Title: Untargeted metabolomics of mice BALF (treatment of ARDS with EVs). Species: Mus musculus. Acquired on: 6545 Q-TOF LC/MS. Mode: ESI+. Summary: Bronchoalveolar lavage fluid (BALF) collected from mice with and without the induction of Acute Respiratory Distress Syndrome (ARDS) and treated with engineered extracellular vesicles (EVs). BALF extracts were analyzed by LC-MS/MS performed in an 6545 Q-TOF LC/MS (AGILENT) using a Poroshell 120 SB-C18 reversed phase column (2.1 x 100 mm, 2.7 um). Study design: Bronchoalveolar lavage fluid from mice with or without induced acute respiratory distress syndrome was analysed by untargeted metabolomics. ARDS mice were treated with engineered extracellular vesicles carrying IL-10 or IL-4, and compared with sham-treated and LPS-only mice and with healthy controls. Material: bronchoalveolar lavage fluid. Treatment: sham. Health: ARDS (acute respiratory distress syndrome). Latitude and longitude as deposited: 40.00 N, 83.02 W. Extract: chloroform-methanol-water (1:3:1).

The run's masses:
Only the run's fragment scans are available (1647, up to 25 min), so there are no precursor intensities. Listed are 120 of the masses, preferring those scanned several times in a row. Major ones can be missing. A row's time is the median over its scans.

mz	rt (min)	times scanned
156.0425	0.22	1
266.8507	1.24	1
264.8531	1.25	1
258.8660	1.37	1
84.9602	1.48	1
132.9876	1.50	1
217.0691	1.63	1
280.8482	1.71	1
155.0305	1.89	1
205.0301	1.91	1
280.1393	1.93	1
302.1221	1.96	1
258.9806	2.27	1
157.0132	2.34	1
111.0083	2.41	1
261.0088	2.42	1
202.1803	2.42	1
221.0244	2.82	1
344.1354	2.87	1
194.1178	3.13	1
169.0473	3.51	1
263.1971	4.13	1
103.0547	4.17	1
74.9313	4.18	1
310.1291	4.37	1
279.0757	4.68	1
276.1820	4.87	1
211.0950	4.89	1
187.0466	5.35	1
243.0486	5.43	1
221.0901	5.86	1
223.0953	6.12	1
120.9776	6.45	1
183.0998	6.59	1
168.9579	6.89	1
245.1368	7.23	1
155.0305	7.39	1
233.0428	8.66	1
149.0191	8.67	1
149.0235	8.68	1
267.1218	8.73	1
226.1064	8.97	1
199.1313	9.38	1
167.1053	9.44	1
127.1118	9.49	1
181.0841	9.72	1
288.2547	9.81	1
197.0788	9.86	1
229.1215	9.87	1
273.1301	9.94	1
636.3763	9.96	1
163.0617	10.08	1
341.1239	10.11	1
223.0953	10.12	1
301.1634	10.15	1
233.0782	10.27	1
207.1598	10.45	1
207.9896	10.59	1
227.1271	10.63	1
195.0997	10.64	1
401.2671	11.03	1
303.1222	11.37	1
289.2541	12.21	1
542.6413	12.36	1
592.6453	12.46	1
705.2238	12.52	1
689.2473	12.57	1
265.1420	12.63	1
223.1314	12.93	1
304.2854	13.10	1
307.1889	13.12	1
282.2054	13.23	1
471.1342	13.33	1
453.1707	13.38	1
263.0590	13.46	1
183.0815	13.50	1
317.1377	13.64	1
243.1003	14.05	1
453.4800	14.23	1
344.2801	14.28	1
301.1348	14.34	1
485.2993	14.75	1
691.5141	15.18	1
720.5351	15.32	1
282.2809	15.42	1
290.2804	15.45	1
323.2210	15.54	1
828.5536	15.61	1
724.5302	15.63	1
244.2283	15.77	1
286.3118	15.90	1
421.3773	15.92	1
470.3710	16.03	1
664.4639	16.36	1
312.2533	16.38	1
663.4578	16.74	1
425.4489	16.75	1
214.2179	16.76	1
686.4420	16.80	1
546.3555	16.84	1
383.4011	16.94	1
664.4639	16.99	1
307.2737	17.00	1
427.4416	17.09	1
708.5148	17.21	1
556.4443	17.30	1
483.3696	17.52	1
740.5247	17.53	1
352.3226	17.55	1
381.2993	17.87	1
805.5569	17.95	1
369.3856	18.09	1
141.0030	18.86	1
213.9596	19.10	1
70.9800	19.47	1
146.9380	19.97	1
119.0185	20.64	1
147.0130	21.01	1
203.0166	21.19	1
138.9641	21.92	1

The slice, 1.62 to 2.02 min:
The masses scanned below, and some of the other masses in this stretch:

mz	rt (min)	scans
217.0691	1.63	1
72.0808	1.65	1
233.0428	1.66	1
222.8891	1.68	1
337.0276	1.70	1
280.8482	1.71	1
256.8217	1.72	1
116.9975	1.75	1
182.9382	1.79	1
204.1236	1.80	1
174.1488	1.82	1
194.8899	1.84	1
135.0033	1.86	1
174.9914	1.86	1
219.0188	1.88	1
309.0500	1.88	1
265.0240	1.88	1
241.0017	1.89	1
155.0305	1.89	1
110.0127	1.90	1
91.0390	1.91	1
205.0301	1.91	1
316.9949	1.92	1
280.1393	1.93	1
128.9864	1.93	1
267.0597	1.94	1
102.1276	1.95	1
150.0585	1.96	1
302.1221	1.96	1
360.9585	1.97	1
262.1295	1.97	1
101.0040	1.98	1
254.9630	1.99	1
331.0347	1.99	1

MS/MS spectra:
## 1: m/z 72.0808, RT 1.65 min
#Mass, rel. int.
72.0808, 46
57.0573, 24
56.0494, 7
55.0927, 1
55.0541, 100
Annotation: The ion is C4H10N+. (p = 0.92).
Annotated peaks:
- 55.0541: C4H7+ loss of NH3
- 56.0494: C3H6N+ loss of CH4
- 72.0808: C4H10N+ precursor

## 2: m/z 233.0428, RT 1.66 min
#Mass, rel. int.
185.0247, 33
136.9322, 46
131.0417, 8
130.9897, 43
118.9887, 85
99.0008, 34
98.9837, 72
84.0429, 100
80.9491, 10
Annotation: C5H14O8P+; most likely C5H13O8P as [M+H]+. No structure assigned.

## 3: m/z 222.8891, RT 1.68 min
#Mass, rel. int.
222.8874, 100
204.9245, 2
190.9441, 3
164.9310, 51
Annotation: Likely inorganic or metal-containing ion. This scan alone may not settle the call. (p = 0.78)

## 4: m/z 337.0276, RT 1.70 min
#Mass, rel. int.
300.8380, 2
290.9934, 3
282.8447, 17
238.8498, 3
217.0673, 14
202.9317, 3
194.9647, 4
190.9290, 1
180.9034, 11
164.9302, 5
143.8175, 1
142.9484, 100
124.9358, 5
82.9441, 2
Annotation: Likely inorganic or metal-containing ion. (p = 0.80)

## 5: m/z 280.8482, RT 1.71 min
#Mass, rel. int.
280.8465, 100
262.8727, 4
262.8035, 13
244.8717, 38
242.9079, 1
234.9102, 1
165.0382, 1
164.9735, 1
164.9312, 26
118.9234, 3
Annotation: Likely inorganic or metal-containing ion. (p = 0.65)

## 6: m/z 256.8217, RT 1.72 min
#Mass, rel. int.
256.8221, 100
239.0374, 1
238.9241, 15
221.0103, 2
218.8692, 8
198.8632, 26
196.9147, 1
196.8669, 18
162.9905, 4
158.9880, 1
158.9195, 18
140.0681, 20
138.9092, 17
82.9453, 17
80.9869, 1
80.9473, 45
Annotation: Likely inorganic or metal-containing ion. (p = 0.80)

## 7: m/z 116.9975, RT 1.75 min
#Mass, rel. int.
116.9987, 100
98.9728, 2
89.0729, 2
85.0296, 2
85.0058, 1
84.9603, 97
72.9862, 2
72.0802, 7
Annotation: Likely inorganic or metal-containing ion. (p = 0.80)

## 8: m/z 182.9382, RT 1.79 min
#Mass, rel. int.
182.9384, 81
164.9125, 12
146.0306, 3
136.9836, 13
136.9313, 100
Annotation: The ion is C5H2ClNaO2P+. (p = 0.92)

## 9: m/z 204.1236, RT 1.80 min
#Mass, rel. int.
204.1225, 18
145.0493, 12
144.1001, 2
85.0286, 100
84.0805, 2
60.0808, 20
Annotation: The ion is C9H18NO4+. (p = 1.00). Class: Carboxylic acids and derivatives.
Annotated peaks:
- 60.0808: C3H10N+ loss of C6H8O4
- 85.0286: C4H5O2+ loss of C5H13NO2
- 145.0493: C6H9O4+ loss of C3H9N
- 204.1225: C9H18NO4+ precursor

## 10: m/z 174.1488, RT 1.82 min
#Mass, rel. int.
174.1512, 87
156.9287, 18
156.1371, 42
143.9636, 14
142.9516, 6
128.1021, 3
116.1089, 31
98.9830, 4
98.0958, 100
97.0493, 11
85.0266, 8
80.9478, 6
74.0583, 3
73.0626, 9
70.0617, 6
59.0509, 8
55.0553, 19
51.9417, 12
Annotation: Precursor loses H2O to 156.1371.

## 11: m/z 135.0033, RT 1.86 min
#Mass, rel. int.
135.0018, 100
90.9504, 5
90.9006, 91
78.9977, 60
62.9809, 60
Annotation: Likely inorganic or metal-containing ion. (p = 0.65)

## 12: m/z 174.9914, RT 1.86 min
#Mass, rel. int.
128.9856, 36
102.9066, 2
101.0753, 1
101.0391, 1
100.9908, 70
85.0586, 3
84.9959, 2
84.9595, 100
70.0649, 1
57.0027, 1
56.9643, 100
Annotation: Likely calcium adduct ion: CaC4H7O5+. (p = 0.93)

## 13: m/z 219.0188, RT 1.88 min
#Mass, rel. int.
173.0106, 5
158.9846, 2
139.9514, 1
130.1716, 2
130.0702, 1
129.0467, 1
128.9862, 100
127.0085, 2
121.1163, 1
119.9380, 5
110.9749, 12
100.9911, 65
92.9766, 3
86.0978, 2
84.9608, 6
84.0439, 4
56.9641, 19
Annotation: Likely calcium adduct ion: CaC6H11O6+. (p = 0.86)

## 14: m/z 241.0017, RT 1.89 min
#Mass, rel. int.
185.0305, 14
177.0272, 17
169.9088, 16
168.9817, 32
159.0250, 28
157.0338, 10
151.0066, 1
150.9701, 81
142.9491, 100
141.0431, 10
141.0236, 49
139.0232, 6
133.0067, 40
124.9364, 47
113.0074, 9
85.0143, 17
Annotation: Likely inorganic or metal-containing ion. This scan alone may not settle the call. (p = 0.78)

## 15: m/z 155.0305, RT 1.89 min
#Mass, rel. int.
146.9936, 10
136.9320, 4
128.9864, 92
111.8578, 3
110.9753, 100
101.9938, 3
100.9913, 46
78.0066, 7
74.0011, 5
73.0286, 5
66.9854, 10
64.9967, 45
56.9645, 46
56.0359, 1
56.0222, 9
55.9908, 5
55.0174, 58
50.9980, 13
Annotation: No confident match or formula.

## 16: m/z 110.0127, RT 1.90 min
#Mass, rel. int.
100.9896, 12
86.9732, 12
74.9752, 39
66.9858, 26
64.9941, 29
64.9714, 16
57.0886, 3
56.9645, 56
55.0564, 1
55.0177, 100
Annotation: Likely inorganic or metal-containing ion. (p = 0.80)

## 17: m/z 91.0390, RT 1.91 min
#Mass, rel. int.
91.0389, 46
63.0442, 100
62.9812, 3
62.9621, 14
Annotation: C3H7O3+; most likely C3H6O3 as [M+H]+. No structure assigned. (p = 0.86).
Chance of each structure for C3H6O3 [M+H]+:
- Lactic acid, CC(O)C(=O)O (0.36)
- 1,1-dihydroxypropan-2-one, CC(=O)C(O)O (0.04)
- none of these (0.60)
Annotated peaks:
- 63.0442: C2H7O2+ loss of CO
- 91.0389: C3H7O3+ precursor

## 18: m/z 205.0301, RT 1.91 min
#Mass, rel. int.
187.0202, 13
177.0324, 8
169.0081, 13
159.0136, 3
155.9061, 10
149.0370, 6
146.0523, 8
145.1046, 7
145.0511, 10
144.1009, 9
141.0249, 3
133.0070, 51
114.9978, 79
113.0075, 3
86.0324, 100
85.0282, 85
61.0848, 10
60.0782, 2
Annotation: Precursor loses H2O to 187.0202, 2 H2O to 169.0081.

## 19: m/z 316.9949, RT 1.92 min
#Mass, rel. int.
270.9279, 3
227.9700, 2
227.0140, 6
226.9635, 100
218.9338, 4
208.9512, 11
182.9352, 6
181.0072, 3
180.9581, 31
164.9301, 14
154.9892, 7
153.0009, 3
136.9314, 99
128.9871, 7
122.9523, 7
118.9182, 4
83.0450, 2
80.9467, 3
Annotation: Likely inorganic or metal-containing ion. (p = 0.80)

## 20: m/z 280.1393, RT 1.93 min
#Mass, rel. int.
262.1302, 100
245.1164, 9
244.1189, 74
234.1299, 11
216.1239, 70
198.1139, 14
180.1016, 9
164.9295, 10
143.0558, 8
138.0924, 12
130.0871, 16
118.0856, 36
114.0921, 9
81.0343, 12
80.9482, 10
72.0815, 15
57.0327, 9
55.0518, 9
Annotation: C11H22NO7+; most likely C11H21NO7 as [M+H]+. No structure assigned. (p = 0.96). Class: Carboxylic acids and derivatives.
Chance of each structure for C11H21NO7 [M+H]+:
- N-(1-Deoxy-1-fructosyl)valine, CC(C)C(NCC1(O)OC(CO)C(O)C1O)C(=O)O (0.15)
- CC(C)C(NCC(=O)C(O)C(O)C(O)CO)C(=O)O (0.08)
- N-(1-deoxy-fructopyranos-1-yl)-valine betaine, CC(C)C(NCC1(O)OCC(O)C(O)C1O)C(=O)O (0.07)
- none of these (0.70)
Annotated peaks:
- 57.0327: C3H5O+
- 72.0815: C4H10N+
- 81.0343: C5H5O+
- 114.0921: C6H12NO+ loss of C5H10O6
- 118.0856: C5H12NO2+ loss of C6H10O5
- 130.0871: C6H12NO2+ loss of C5H10O5
- 138.0924: C8H12NO+
- 180.1016: C10H14NO2+
- 198.1139: C10H16NO3+
- 216.1239: C10H18NO4+ loss of CH2O2 + H2O
- 244.1189: C11H18NO5+ loss of 2 H2O
- 262.1302: C11H20NO6+ loss of H2O

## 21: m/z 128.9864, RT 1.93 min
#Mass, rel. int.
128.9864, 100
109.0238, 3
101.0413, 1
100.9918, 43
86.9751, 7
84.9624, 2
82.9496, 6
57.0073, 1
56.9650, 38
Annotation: Likely inorganic or metal-containing ion. (p = 0.80)

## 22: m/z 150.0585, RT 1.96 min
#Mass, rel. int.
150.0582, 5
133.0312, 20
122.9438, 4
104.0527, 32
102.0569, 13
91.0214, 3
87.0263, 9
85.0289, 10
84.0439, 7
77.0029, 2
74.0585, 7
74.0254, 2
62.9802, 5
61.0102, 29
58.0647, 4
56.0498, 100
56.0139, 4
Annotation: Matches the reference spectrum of Methionine. Formula C5H11NO2S, ion [M+H]+, structure CSCCC(N)C(=O)O. No standard was run, so an isomer is possible. (Carboxylic acids and derivatives).
Annotated peaks:
- 56.0498: C3H6N+ loss of C2H6O2S
- 61.0102: C2H5S+ loss of C3H7NO2
- 84.0439: C4H6NO+
- 85.0289: C4H5O2+
- 87.0263: C4H7S+ loss of CH5NO2
- 104.0527: C4H10NS+ loss of CH2O2
- 133.0312: C5H9O2S+ loss of NH3
- 150.0582: C5H12NO2S+ precursor

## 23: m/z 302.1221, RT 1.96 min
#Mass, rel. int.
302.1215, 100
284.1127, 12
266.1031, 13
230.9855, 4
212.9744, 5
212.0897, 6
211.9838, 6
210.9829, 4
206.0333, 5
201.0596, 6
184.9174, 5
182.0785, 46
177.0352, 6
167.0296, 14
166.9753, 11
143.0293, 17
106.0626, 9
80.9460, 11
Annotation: Appears at about the same time as scan 20, and the two masses fit one molecule, C11H21NO7, as [M+H]+ there and [M+Na]+ here. So this ion is probably C11H21NNaO7+.

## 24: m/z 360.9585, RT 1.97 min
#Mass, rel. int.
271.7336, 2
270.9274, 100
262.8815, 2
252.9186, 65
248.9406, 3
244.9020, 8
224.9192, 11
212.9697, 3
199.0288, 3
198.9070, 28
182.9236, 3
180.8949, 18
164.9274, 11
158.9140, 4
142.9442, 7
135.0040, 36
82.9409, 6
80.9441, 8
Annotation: Likely inorganic or metal-containing ion. (p = 0.80)

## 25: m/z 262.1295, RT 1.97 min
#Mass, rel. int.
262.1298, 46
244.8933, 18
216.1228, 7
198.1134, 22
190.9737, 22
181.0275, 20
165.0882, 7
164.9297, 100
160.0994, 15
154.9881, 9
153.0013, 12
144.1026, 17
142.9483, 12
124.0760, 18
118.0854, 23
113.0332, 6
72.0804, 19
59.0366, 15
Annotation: Comes out with scan 20, and together they fit one molecule, C11H21NO7, as [M+H]+ there and [M+H-H2O]+ here. So this ion is probably C11H20NO6+.

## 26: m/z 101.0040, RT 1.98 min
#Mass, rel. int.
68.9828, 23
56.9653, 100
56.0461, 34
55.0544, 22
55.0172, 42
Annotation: Likely inorganic or metal-containing ion. This scan alone may not settle the call. (p = 0.78)

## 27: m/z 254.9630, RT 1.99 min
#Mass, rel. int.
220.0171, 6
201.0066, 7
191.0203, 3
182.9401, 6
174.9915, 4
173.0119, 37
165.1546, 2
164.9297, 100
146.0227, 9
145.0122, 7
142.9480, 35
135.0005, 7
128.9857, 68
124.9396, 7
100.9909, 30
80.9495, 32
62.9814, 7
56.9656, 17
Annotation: Likely inorganic or metal-containing ion. (p = 0.80)

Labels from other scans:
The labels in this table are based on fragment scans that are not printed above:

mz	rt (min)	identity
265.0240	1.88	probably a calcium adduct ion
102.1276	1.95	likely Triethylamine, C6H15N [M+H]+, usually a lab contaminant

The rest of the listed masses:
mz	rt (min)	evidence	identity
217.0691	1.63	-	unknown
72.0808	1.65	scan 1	C4H10N+
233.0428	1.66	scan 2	probably C5H13O8P [M+H]+
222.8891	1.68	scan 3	probably an inorganic or metal-containing ion
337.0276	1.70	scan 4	probably an inorganic or metal-containing ion
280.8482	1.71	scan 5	probably an inorganic or metal-containing ion
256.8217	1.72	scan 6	probably an inorganic or metal-containing ion
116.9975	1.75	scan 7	probably an inorganic or metal-containing ion
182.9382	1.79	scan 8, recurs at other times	C5H2ClNaO2P+ (perhaps background, or a peak's tail)
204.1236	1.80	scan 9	C9H18NO4+
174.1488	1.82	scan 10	unknown
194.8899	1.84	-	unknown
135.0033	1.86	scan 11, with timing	probably [M+2Na-H]+ of the molecule that gives 91.0390 (C3H6O3)
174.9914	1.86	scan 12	probably a calcium adduct ion
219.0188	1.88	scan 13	probably a calcium adduct ion
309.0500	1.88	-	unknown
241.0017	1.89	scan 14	probably an inorganic or metal-containing ion
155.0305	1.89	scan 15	unknown
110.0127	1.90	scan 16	probably an inorganic or metal-containing ion
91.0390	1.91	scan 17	probably C3H6O3 [M+H]+
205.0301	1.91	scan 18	unknown
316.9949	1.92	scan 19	probably an inorganic or metal-containing ion
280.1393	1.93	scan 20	probably C11H21NO7 [M+H]+
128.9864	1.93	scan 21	probably an inorganic or metal-containing ion
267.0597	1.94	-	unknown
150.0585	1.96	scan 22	putatively Methionine, C5H11NO2S [M+H]+
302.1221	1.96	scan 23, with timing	probably [M+Na]+ of the molecule that gives 280.1393 (C11H21NO7)
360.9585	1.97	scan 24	probably an inorganic or metal-containing ion
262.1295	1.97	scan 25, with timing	probably [M+H-H2O]+ of the molecule that gives 280.1393 (C11H21NO7)
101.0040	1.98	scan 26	probably an inorganic or metal-containing ion
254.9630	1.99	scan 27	probably an inorganic or metal-containing ion
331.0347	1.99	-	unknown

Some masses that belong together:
- At 1.91 min, 2 masses probably come from one molecule, C3H6O3: 91.0390 [M+H]+ and 135.0033 [M+2Na-H]+.
- At 1.93 min, 3 masses probably come from one molecule, C11H21NO7: 280.1393 [M+H]+, 302.1221 [M+Na]+ and 262.1295 [M+H-H2O]+.